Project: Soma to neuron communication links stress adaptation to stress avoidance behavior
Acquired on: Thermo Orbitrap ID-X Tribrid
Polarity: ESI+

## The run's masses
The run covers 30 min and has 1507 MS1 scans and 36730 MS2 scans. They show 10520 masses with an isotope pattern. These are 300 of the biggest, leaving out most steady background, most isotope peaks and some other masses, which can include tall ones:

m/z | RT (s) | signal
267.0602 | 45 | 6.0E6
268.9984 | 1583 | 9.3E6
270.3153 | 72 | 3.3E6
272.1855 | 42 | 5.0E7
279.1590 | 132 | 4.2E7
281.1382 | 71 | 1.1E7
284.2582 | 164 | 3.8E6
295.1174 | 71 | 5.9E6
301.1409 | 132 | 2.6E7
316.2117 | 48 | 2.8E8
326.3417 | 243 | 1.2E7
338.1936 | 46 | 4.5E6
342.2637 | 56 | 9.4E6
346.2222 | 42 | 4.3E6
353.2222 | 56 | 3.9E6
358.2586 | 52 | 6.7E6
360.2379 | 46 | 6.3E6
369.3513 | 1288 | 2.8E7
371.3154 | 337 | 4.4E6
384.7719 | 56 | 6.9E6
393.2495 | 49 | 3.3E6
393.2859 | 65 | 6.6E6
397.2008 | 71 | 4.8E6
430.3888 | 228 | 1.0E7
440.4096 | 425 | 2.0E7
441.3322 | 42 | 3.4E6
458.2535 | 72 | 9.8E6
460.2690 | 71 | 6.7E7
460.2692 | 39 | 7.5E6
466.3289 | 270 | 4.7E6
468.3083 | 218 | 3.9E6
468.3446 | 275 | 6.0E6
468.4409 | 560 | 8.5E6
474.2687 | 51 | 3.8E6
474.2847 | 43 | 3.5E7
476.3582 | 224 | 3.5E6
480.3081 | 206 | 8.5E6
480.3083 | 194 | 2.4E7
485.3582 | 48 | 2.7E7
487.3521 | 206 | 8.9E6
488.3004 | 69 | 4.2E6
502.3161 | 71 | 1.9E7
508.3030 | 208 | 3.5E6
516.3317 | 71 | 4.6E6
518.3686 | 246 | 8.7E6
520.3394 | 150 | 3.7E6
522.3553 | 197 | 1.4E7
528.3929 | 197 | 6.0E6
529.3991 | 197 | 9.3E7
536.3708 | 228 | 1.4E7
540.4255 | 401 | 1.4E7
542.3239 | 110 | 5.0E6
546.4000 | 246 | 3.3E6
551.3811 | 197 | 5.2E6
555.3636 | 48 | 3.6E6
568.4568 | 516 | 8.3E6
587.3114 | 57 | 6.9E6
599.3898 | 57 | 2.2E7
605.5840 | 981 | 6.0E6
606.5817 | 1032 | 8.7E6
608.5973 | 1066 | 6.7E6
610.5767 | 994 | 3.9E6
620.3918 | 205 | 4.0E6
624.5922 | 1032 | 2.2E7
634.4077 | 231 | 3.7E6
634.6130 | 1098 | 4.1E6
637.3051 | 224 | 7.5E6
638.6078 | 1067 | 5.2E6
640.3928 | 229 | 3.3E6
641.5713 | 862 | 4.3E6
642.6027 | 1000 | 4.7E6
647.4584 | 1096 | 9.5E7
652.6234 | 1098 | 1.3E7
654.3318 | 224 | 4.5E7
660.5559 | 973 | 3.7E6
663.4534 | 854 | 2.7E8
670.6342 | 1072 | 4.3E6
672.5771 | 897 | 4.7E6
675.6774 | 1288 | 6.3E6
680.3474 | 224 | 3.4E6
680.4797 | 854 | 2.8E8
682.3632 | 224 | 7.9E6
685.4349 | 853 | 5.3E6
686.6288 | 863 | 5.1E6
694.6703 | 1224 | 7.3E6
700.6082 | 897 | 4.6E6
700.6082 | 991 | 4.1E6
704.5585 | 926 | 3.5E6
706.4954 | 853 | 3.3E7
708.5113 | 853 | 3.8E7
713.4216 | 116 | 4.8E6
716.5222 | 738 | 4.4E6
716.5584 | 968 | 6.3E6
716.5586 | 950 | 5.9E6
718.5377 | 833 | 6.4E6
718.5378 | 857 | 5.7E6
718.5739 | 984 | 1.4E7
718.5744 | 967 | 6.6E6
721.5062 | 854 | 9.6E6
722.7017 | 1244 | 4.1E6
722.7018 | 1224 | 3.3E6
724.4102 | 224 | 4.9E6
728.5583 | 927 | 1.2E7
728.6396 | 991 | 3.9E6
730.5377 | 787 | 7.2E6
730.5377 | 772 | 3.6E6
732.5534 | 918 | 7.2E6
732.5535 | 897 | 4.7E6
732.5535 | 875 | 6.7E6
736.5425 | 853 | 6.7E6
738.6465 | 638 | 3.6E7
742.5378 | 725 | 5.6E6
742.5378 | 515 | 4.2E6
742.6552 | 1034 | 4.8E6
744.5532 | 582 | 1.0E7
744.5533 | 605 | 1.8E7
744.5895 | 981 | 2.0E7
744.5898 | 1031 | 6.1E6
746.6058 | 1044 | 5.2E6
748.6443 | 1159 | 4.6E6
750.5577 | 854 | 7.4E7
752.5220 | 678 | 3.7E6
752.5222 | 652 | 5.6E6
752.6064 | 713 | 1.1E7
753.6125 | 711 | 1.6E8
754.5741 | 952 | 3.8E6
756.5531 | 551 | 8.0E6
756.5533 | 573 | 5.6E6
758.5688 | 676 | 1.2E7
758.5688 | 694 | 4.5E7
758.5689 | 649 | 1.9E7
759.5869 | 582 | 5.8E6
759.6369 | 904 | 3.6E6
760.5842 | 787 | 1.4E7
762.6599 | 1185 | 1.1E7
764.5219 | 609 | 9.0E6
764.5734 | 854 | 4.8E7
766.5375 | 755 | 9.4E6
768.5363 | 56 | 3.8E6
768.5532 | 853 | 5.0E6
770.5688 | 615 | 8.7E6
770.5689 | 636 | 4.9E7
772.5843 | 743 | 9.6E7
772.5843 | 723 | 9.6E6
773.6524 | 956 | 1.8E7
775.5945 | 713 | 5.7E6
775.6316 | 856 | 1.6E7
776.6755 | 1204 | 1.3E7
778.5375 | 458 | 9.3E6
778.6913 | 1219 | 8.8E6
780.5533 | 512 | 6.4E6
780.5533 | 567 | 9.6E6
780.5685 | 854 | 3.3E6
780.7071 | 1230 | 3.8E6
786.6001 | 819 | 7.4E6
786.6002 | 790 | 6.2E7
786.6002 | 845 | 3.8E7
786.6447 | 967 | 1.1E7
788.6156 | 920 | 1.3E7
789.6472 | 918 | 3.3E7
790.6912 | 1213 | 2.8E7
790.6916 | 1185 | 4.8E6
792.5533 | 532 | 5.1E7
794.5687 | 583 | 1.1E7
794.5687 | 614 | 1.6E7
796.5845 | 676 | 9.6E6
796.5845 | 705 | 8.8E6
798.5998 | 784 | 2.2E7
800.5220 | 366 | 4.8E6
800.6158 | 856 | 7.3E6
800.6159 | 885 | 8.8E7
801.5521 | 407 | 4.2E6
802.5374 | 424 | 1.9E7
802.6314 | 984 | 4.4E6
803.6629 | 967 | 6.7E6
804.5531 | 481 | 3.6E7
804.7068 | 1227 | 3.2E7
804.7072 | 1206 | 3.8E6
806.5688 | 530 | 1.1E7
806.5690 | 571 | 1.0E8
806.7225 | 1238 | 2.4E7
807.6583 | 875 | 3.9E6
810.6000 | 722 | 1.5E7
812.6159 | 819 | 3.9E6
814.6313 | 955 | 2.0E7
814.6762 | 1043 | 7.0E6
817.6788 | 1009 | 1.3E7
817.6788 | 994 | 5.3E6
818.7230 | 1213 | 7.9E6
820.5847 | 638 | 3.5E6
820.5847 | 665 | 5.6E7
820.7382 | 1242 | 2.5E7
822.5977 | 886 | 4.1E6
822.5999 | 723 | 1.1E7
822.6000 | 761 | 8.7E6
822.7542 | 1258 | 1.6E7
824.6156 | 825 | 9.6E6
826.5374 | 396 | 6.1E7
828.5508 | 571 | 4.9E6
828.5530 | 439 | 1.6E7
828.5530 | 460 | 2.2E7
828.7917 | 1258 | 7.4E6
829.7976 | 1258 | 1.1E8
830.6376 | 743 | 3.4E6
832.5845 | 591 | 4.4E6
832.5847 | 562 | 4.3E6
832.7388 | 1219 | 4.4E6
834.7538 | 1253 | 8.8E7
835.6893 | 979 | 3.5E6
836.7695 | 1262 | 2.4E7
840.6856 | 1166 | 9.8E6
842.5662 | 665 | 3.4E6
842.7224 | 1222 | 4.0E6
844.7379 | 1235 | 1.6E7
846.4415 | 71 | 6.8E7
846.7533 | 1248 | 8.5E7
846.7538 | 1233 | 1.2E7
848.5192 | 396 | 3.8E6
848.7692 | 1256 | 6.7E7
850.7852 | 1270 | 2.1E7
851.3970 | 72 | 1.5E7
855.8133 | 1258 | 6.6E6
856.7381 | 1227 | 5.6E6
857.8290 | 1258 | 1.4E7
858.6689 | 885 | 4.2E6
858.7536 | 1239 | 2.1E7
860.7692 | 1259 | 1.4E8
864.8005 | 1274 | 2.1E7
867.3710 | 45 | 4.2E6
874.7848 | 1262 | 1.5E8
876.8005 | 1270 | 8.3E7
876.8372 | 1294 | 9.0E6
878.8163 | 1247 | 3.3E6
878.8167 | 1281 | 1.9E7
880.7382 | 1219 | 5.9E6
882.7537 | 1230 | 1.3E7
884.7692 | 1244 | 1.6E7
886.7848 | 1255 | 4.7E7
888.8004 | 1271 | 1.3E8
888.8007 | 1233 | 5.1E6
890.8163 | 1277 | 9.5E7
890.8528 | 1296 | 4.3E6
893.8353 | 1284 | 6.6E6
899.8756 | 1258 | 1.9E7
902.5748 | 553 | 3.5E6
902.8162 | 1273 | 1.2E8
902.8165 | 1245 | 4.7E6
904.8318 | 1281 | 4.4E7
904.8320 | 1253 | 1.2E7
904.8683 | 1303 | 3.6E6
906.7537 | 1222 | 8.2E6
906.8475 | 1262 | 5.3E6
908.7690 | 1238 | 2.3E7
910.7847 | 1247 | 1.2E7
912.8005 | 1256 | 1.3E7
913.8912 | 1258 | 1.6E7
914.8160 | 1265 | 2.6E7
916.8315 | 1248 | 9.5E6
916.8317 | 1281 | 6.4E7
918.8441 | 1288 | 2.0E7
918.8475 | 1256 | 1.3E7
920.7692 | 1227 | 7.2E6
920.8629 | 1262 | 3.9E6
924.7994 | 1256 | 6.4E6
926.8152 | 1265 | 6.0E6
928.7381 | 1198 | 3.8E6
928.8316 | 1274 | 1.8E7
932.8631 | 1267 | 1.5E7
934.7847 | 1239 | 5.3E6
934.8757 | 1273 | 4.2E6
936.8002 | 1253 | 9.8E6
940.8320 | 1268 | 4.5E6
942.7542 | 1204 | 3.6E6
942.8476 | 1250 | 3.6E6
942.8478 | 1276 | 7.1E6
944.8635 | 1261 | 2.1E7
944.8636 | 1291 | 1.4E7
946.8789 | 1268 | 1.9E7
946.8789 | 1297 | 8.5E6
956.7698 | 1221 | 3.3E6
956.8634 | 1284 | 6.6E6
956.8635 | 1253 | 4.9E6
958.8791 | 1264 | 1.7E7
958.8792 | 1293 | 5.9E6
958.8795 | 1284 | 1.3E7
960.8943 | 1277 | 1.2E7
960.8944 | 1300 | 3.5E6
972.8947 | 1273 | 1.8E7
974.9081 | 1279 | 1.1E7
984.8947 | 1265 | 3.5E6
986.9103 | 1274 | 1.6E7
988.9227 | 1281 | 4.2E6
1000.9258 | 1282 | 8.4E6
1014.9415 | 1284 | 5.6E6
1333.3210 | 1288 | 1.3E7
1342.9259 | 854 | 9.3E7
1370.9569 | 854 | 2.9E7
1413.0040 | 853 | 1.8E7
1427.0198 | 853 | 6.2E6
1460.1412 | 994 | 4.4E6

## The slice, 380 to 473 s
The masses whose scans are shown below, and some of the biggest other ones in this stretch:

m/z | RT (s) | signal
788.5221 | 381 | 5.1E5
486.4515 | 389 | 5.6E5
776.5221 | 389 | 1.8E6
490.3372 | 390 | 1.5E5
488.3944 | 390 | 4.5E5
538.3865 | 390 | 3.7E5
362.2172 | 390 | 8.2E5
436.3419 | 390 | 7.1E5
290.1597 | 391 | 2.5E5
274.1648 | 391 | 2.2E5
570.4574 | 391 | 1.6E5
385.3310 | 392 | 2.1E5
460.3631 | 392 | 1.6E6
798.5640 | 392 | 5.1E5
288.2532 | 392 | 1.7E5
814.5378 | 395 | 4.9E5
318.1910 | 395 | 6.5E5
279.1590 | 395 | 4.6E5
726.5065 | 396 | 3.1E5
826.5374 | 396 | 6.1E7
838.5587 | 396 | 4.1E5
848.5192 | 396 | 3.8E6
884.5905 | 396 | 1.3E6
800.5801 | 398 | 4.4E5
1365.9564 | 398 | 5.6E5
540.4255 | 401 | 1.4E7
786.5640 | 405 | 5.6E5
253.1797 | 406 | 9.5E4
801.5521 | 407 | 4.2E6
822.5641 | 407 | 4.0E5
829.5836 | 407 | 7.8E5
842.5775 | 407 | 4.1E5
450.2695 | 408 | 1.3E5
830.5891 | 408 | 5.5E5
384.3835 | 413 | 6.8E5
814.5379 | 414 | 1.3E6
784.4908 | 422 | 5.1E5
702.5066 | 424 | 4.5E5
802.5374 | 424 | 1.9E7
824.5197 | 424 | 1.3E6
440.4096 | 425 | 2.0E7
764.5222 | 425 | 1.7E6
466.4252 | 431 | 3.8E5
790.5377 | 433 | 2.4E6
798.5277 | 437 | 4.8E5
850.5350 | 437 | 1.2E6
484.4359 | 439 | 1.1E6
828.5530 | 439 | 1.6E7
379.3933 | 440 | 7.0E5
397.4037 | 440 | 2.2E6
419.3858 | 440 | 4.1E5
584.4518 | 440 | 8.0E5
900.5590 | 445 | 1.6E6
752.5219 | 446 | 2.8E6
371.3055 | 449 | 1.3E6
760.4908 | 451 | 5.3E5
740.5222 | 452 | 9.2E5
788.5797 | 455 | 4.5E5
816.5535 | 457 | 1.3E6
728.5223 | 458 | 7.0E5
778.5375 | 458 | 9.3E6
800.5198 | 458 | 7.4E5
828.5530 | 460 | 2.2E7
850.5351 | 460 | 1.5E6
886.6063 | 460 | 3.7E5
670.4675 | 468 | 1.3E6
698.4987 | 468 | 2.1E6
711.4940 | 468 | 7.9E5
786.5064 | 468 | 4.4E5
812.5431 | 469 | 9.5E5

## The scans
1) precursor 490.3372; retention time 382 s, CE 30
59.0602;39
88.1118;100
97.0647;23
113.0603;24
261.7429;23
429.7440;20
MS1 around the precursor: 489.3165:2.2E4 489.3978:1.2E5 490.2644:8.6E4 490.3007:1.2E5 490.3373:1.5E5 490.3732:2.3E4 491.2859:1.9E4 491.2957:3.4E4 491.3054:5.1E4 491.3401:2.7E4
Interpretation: Low-mass fragments fit 97.0647 C6H9O+, 88.1118 C5H14N+, 59.0602 C2H7N2+. No confident formula. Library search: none. The spectrum may be mixed.

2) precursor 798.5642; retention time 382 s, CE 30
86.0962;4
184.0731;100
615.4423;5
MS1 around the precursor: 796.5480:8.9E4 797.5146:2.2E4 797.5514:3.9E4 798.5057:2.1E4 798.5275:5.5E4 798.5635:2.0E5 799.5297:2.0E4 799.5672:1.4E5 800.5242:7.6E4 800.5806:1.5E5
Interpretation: Lipid PC 36:4;O (C44H80NO9P, [M+H]+); chains and positions are not fixed. Confidence 0.94.
Assigned peaks:
86.0962 C5H12N+
184.0731 C5H15NO4P+

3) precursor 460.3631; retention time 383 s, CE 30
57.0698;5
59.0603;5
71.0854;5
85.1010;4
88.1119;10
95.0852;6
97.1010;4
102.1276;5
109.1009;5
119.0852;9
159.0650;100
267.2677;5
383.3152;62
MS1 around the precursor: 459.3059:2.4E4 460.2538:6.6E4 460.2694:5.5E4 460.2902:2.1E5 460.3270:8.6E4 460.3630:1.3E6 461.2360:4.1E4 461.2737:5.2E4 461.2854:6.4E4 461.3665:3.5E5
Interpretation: Ion formula C25H50NO6+; adduct and structure open. Confidence 0.99. Likely class: Glycerolipids.
Assigned peaks:
57.0698 C4H9+
71.0854 C5H11+
85.1010 C6H13+
95.0852 C7H11+
97.1010 C7H13+
109.1009 C8H13+
119.0852 C9H11+
159.0650 C7H11O4+
267.2677 C18H35O+
383.3152 C23H43O4+ (loss of C2H7NO2)

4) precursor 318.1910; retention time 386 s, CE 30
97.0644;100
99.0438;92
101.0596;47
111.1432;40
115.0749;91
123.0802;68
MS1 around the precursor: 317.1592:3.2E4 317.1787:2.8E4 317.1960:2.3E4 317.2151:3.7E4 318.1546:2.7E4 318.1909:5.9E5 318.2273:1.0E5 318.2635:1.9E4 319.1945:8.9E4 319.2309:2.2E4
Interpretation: Likely formula C15H24O6 ([M+NH4]+, ion C15H28NO6+). Confidence 0.86.
Assigned peaks:
97.0644 C6H9O+
99.0438 C5H7O2+
101.0596 C5H9O2+
115.0749 C6H11O2+
123.0802 C8H11O+

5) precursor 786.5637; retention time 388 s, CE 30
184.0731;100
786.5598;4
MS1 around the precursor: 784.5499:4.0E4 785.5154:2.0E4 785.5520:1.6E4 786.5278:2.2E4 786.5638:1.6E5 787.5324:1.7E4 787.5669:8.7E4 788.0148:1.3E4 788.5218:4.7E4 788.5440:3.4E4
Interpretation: Tentative composition C43H81NO9P+.
Assigned peaks:
184.0731 C5H15NO4P+
786.5598 C43H81NO9P+ precursor

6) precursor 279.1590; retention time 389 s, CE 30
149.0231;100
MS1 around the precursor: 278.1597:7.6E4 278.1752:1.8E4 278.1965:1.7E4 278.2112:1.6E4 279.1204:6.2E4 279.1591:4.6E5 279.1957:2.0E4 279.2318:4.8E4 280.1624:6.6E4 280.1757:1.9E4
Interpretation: Ion formula C16H23O4+; adduct and structure open. Confidence 1.00. Likely class: Benzene and substituted derivatives.
Assigned peaks:
149.0231 C8H5O3+
Chance of each structure for C16H22O4 [M+H]+:
Dibutyl phthalate, CCCCOC(=O)c1ccccc1C(=O)OCCCC 26%
Octyl hydrogen phthalate, CCCCCCCCOC(=O)c1ccccc1C(=O)O 4%
Diisobutyl phthalate, CC(C)COC(=O)c1ccccc1C(=O)OCC(C)C 4%
none of these 66%

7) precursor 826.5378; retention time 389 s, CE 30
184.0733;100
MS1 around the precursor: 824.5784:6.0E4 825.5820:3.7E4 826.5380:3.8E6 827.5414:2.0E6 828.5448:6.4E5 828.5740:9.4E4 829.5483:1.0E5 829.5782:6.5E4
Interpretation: Lipid PC 40:10 (C48H76NO8P, [M+H]+); chains and positions are not fixed. Confidence 0.99.
Assigned peaks:
184.0733 C5H15NO4P+

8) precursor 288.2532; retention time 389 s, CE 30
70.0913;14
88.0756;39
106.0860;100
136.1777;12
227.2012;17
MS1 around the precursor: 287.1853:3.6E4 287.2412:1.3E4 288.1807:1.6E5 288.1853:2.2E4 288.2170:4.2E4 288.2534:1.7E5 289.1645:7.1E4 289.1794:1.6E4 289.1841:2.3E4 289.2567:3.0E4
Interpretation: Lauryl diethanolamide, CCCCCCCCCCCC(=O)N(CCO)CCO or a close isomer (C16H33NO3, [M+H]+). Confidence 0.98. Likely class: Fatty Acyls.
Assigned peaks:
88.0756 C4H10NO+
106.0860 C4H12NO2+
Chance of each structure for C16H33NO3 [M+H]+:
Lauryl diethanolamide, CCCCCCCCCCCC(=O)N(CCO)CCO 16%
none of these 84%

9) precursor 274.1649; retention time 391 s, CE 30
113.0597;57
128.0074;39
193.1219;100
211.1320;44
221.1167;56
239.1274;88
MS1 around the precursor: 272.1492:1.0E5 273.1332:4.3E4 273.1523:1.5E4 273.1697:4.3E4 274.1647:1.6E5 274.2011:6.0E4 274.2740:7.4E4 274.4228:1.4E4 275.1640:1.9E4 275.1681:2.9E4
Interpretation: Likely formula C13H20O5 ([M+NH4]+, ion C13H24NO5+). Confidence 0.98.
Assigned peaks:
113.0597 C6H9O2+
193.1219 C12H17O2+
211.1320 C12H19O3+ (loss of CH5NO2)
221.1167 C13H17O3+ (loss of 2 H2O + NH3)
239.1274 C13H19O4+ (loss of H2O + NH3)

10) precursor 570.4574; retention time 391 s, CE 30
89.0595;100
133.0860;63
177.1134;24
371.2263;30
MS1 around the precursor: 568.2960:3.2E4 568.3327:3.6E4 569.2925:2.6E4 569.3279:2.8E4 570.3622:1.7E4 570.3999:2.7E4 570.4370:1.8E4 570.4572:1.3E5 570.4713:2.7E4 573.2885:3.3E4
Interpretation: Likely formula C29H60O9 ([M+NH4]+, ion C29H64NO9+). Confidence 0.96. Likely class: Organooxygen compounds.
Assigned peaks:
89.0595 C4H9O2+
133.0860 C6H13O3+
371.2263 C16H35O9+
Chance of each structure for C29H60O9 [M+NH4]+:
CCCCCCCCCCCC(C)OCCOCCOCCOCCOCCOCCOCCOCCO 26%
CCCCCCCCCCCCCOCCOCCOCCOCCOCCOCCOCCOCCO 14%
CCCCCCCCCCC(CC)OCCOCCOCCOCCOCCOCCOCCOCCO (in silico) 4%
CCCCCCC(CCCCCC)OCCOCCOCCOCCOCCOCCOCCOCCO (in silico) 3%
none of these 53%

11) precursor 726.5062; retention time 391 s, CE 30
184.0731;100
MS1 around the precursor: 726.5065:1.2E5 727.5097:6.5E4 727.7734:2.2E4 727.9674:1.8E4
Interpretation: phosphatidylcholine; PC 32:4; C40H72NO8P; [M+H]+.
Assigned peaks:
184.0731 C5H15NO4P+

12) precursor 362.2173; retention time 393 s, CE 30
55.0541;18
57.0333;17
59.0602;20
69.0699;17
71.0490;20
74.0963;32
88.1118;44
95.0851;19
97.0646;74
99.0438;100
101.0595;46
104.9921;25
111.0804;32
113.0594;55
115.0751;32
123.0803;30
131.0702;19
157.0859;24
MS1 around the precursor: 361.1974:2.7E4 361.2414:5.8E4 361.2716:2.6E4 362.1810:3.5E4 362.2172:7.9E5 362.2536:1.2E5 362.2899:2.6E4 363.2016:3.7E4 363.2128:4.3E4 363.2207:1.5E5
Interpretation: Ion formula C17H32NO7+; adduct and structure open. Confidence 0.98.
Assigned peaks:
55.0541 C4H7+
57.0333 C3H5O+
69.0699 C5H9+
71.0490 C4H7O+
95.0851 C7H11+
97.0646 C6H9O+
99.0438 C5H7O2+
101.0595 C5H9O2+
111.0804 C7H11O+
113.0594 C6H9O2+
115.0751 C6H11O2+
123.0803 C8H11O+
131.0702 C6H11O3+
157.0859 C8H13O3+

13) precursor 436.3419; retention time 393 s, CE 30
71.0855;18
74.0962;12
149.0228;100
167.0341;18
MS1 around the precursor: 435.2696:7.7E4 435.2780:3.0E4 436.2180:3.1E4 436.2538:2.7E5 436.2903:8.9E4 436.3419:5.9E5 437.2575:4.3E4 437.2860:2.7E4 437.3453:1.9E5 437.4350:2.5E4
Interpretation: Likely formula C26H42O4 ([M+NH4]+, ion C26H46NO4+). Confidence 0.95. Likely class: Benzene and substituted derivatives.
Assigned peaks:
71.0855 C5H11+
149.0228 C8H5O3+
167.0341 C8H7O4+

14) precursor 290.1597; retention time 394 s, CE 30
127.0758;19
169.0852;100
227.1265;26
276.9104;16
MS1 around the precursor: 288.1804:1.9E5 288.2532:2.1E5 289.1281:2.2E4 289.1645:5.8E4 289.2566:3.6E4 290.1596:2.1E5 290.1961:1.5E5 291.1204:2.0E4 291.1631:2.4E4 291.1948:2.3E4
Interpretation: Ion formula C13H24NO6+; adduct and structure open. Confidence 0.98.
Assigned peaks:
127.0758 C7H11O2+
169.0852 C9H13O3+
227.1265 C12H19O4+ (loss of CH5NO2)
Chance of each structure for C13H23NO6 [M+H]+:
diethyl 2-[(2S)-4-methyl-1-nitropentan-2-yl]propanedioate, CCOC(=O)C(C(=O)OCC)C(CC(C)C)C[N+](=O)[O-] 26%
none of these 74%

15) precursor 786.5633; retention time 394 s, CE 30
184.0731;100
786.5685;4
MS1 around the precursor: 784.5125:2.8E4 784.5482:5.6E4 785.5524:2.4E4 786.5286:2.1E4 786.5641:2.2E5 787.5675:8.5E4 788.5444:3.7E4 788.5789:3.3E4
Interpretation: Tentative composition C43H81NO9P+.
Assigned peaks:
184.0731 C5H15NO4P+
786.5685 C43H81NO9P+ precursor

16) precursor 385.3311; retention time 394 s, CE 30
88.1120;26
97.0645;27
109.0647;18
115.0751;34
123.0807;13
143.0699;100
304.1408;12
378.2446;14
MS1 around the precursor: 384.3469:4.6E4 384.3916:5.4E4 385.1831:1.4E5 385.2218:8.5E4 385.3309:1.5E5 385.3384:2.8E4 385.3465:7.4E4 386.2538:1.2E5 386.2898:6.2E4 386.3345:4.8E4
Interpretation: Likely formula C23H44O4 ([M+H]+, ion C23H45O4+). Confidence 0.94. Likely class: Fatty Acyls.
Assigned peaks:
97.0645 C6H9O+
109.0647 C7H9O+
115.0751 C6H11O2+
123.0807 C8H11O+
143.0699 C7H11O3+
Chance of each structure for C23H44O4 [M+H]+:
bis(2-ethylhexyl) heptanedioate, CCCCC(CC)COC(=O)CCCCCC(=O)OCC(CC)CCCC 13%
bis(2-ethylhexyl) 3-methylhexanedioate, CCCCC(CC)COC(=O)CCC(C)CC(=O)OCC(CC)CCCC 3%
none of these 84%

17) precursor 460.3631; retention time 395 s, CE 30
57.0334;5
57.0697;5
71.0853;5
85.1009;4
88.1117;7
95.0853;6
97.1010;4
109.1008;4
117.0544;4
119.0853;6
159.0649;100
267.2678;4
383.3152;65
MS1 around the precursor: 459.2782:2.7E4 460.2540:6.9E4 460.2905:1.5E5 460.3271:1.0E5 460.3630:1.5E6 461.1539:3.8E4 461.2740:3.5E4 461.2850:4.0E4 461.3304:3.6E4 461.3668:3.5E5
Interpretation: Ion formula C25H50NO6+; adduct and structure open. Confidence 0.99. Likely class: Glycerolipids.
Assigned peaks:
57.0334 C3H5O+
57.0697 C4H9+
71.0853 C5H11+
85.1009 C6H13+
95.0853 C7H11+
97.1010 C7H13+
109.1008 C8H13+
117.0544 C5H9O3+
119.0853 C9H11+
159.0649 C7H11O4+
267.2678 C18H35O+
383.3152 C23H43O4+ (loss of C2H7NO2)

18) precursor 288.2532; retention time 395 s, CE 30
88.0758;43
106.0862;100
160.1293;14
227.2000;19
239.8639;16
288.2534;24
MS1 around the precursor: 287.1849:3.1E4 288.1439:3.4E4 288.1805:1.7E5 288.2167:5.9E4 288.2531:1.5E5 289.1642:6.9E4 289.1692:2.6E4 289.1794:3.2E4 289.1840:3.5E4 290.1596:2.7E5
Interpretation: Lauryl diethanolamide, CCCCCCCCCCCC(=O)N(CCO)CCO or a close isomer (C16H33NO3, [M+H]+). Confidence 0.98. Likely class: Fatty Acyls.
Assigned peaks:
88.0758 C4H10NO+
106.0862 C4H12NO2+
227.2000 C14H27O2+ (loss of C2H7NO)
288.2534 C16H34NO3+ precursor
Chance of each structure for C16H33NO3 [M+H]+:
Lauryl diethanolamide, CCCCCCCCCCCC(=O)N(CCO)CCO 16%
none of these 84%

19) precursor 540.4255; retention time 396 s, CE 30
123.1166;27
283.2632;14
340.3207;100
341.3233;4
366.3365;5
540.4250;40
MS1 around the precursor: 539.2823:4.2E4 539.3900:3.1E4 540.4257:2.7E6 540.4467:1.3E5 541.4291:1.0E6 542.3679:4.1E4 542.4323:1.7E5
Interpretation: Ion formula C31H58NO6+; adduct and structure open. Confidence 0.99. Likely class: Fatty Acyls.
Assigned peaks:
123.1166 C9H15+
283.2632 C18H35O2+
340.3207 C21H42NO2+
366.3365 C23H44NO2+
540.4250 C31H58NO6+ precursor

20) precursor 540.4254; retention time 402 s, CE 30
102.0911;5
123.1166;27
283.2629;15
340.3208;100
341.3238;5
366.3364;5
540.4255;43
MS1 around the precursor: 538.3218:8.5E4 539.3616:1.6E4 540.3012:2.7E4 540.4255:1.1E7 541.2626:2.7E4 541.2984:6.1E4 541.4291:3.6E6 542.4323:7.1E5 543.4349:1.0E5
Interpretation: Ion formula C31H58NO6+; adduct and structure open. Confidence 0.96. Likely class: Fatty Acyls.
Assigned peaks:
102.0911 C5H12NO+
123.1166 C9H15+
283.2629 C18H35O2+
340.3208 C21H42NO2+
366.3364 C23H44NO2+
540.4255 C31H58NO6+ precursor

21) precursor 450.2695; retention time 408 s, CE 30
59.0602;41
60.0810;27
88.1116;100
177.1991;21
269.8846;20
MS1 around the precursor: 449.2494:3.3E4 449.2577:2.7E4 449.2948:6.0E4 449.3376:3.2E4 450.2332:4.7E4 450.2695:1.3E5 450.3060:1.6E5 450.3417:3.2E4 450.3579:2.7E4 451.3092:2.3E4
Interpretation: Low-mass fragments fit 88.1116 C5H14N+, 60.0810 C3H10N+, 59.0602 C2H7N2+. No confident formula. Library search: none. The spectrum may be mixed.

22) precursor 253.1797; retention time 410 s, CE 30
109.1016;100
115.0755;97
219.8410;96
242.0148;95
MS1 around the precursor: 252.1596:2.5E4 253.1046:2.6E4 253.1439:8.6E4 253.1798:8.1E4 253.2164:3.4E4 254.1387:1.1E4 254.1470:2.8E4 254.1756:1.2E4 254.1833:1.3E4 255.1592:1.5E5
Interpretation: Ion formula C15H25O3+; adduct and structure open. Confidence 0.95.
Assigned peaks:
109.1016 C8H13+
115.0755 C6H11O2+

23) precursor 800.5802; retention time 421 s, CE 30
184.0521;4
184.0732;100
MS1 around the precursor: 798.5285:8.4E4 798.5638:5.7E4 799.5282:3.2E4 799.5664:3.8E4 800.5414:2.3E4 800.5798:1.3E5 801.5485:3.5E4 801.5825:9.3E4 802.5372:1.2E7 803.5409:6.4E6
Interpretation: Likely formula C44H82NO9P ([M+H]+, ion C44H83NO9P+). Confidence 0.72. Likely class: Glycerophospholipids.
Assigned peaks:
184.0732 C5H15NO4P+

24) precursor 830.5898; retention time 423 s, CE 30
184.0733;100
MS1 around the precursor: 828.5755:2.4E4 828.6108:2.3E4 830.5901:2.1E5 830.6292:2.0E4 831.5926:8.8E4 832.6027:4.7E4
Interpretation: Tentative composition C45H85NO10P+.
Assigned peaks:
184.0733 C5H15NO4P+

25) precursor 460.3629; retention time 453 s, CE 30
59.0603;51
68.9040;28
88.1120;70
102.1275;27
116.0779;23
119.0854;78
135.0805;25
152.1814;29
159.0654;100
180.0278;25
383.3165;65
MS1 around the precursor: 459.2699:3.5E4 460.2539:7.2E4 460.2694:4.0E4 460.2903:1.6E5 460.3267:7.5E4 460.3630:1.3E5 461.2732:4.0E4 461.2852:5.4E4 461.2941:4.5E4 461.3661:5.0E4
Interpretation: Ion formula C25H50NO6+; adduct and structure open. Confidence 0.97. Likely class: Glycerolipids.
Assigned peaks:
119.0854 C9H11+
135.0805 C9H11O+
159.0654 C7H11O4+

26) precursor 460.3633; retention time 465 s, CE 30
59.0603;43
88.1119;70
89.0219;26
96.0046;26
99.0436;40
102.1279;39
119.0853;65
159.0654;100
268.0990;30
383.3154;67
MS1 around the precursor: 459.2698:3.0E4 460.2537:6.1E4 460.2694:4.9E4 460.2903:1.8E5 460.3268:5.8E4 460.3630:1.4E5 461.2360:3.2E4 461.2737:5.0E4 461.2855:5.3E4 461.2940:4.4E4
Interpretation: Ion formula C25H50NO6+; adduct and structure open. Confidence 0.97. Likely class: Glycerolipids.
Assigned peaks:
99.0436 C5H7O2+
119.0853 C9H11+
159.0654 C7H11O4+
383.3154 C23H43O4+ (loss of C2H7NO2)

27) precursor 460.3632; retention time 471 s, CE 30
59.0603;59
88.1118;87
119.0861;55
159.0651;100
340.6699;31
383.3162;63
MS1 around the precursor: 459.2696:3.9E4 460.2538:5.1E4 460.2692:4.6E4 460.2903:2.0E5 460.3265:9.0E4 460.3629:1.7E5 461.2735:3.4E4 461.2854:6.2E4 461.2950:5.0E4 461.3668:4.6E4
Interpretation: Ion formula C25H50NO6+; adduct and structure open. Confidence 0.97. Likely class: Glycerolipids.
Assigned peaks:
119.0861 C9H11+
159.0651 C7H11O4+

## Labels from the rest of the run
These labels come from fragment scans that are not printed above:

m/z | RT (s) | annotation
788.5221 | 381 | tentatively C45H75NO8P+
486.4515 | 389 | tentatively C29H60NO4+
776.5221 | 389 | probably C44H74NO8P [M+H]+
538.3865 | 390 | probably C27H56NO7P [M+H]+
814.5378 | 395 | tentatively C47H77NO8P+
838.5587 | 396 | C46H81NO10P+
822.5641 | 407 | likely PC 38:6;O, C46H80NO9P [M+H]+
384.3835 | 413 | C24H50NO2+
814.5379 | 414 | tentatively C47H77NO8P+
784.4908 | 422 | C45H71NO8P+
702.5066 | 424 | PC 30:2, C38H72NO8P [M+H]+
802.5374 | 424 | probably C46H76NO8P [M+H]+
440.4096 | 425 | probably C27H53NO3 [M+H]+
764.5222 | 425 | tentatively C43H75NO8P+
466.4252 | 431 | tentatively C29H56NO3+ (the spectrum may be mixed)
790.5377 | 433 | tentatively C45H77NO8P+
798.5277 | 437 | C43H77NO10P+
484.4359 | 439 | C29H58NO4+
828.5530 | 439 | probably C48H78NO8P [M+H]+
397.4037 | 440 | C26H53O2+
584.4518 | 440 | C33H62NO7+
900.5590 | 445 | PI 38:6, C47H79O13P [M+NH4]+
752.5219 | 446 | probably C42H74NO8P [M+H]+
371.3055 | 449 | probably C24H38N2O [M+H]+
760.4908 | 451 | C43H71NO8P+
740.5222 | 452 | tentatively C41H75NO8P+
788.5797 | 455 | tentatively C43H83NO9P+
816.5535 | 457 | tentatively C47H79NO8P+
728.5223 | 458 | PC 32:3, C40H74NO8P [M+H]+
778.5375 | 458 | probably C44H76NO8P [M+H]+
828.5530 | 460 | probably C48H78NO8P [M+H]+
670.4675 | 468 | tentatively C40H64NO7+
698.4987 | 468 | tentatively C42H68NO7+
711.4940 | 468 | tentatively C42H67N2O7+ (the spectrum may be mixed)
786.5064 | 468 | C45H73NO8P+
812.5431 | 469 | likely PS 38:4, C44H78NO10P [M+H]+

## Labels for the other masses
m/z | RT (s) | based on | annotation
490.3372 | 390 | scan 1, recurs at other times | unknown (perhaps background, or a peak's tail)
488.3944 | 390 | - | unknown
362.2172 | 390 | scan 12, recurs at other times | C17H32NO7+ (perhaps background, or a peak's tail)
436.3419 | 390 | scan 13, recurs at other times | probably C26H42O4 [M+NH4]+ (perhaps background, or a peak's tail)
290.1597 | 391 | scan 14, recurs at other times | C13H24NO6+ (perhaps background, or a peak's tail)
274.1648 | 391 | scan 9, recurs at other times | probably C13H20O5 [M+NH4]+ (perhaps background, or a peak's tail)
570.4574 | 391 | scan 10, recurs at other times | probably C29H60O9 [M+NH4]+ (perhaps background, or a peak's tail)
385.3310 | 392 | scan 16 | probably C23H44O4 [M+H]+
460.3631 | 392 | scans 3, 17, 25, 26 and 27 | C25H50NO6+
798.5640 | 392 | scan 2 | PC 36:4;O, C44H80NO9P [M+H]+
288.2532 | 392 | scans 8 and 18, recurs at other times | Lauryl diethanolamide or an isomer, C16H33NO3 [M+H]+, usually a lab contaminant (perhaps background, or a peak's tail)
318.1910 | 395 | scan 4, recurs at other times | probably C15H24O6 [M+NH4]+ (perhaps background, or a peak's tail)
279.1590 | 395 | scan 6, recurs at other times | C16H23O4+ (perhaps background, or a peak's tail)
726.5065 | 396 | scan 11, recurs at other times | PC 32:4, C40H72NO8P [M+H]+ (perhaps background, or a peak's tail)
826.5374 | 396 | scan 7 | PC 40:10, C48H76NO8P [M+H]+
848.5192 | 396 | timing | probably [M+Na]+ of the molecule that gives 826.5374 (PC 40:10)
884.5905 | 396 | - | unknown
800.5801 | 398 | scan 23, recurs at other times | probably C44H82NO9P [M+H]+ (perhaps background, or a peak's tail)
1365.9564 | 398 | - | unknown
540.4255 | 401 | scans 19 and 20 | C31H58NO6+
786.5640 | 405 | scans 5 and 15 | tentatively C43H81NO9P+
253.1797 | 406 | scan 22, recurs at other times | C15H25O3+ (perhaps background, or a peak's tail)
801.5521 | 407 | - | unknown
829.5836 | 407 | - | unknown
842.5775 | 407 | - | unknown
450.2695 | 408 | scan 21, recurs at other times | unknown (perhaps background, or a peak's tail)
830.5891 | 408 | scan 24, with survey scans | probably an isotope peak of 829.5836, and not the ion that its scan alone suggests
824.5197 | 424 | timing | probably [M+Na]+ of the molecule that gives 802.5374 (C46H76NO8P)
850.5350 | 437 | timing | probably [M+Na]+ of the molecule that gives 828.5530 (C48H78NO8P)
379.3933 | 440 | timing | probably [M+H-H2O]+ of the molecule that gives 397.4037 (C26H52O2)
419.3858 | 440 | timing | probably [M+Na]+ of the molecule that gives 397.4037 (C26H52O2)
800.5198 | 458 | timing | probably [M+Na]+ of the molecule that gives 778.5375 (C44H76NO8P)
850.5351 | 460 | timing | probably [M+Na]+ of the molecule that gives 828.5530 (C48H78NO8P)
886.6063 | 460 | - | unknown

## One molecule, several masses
- At 396 s, 2 masses probably come from one molecule, PC 40:10 (C48H76NO8P): 826.5374 [M+H]+ and 848.5192 [M+Na]+.
- At 424 s, 2 masses probably come from one molecule, C46H76NO8P: 802.5374 [M+H]+ and 824.5197 [M+Na]+.
- At 439 s, 2 masses probably come from one molecule, C48H78NO8P: 828.5530 [M+H]+ and 850.5350 [M+Na]+.
- At 440 s, 3 masses probably come from one molecule, C26H52O2: 397.4037 [M+H]+, 419.3858 [M+Na]+ and 379.3933 [M+H-H2O]+.
- At 458 s, 2 masses probably come from one molecule, C44H76NO8P: 778.5375 [M+H]+ and 800.5198 [M+Na]+.
- At 460 s, 2 masses probably come from one molecule, C48H78NO8P: 828.5530 [M+H]+ and 850.5351 [M+Na]+.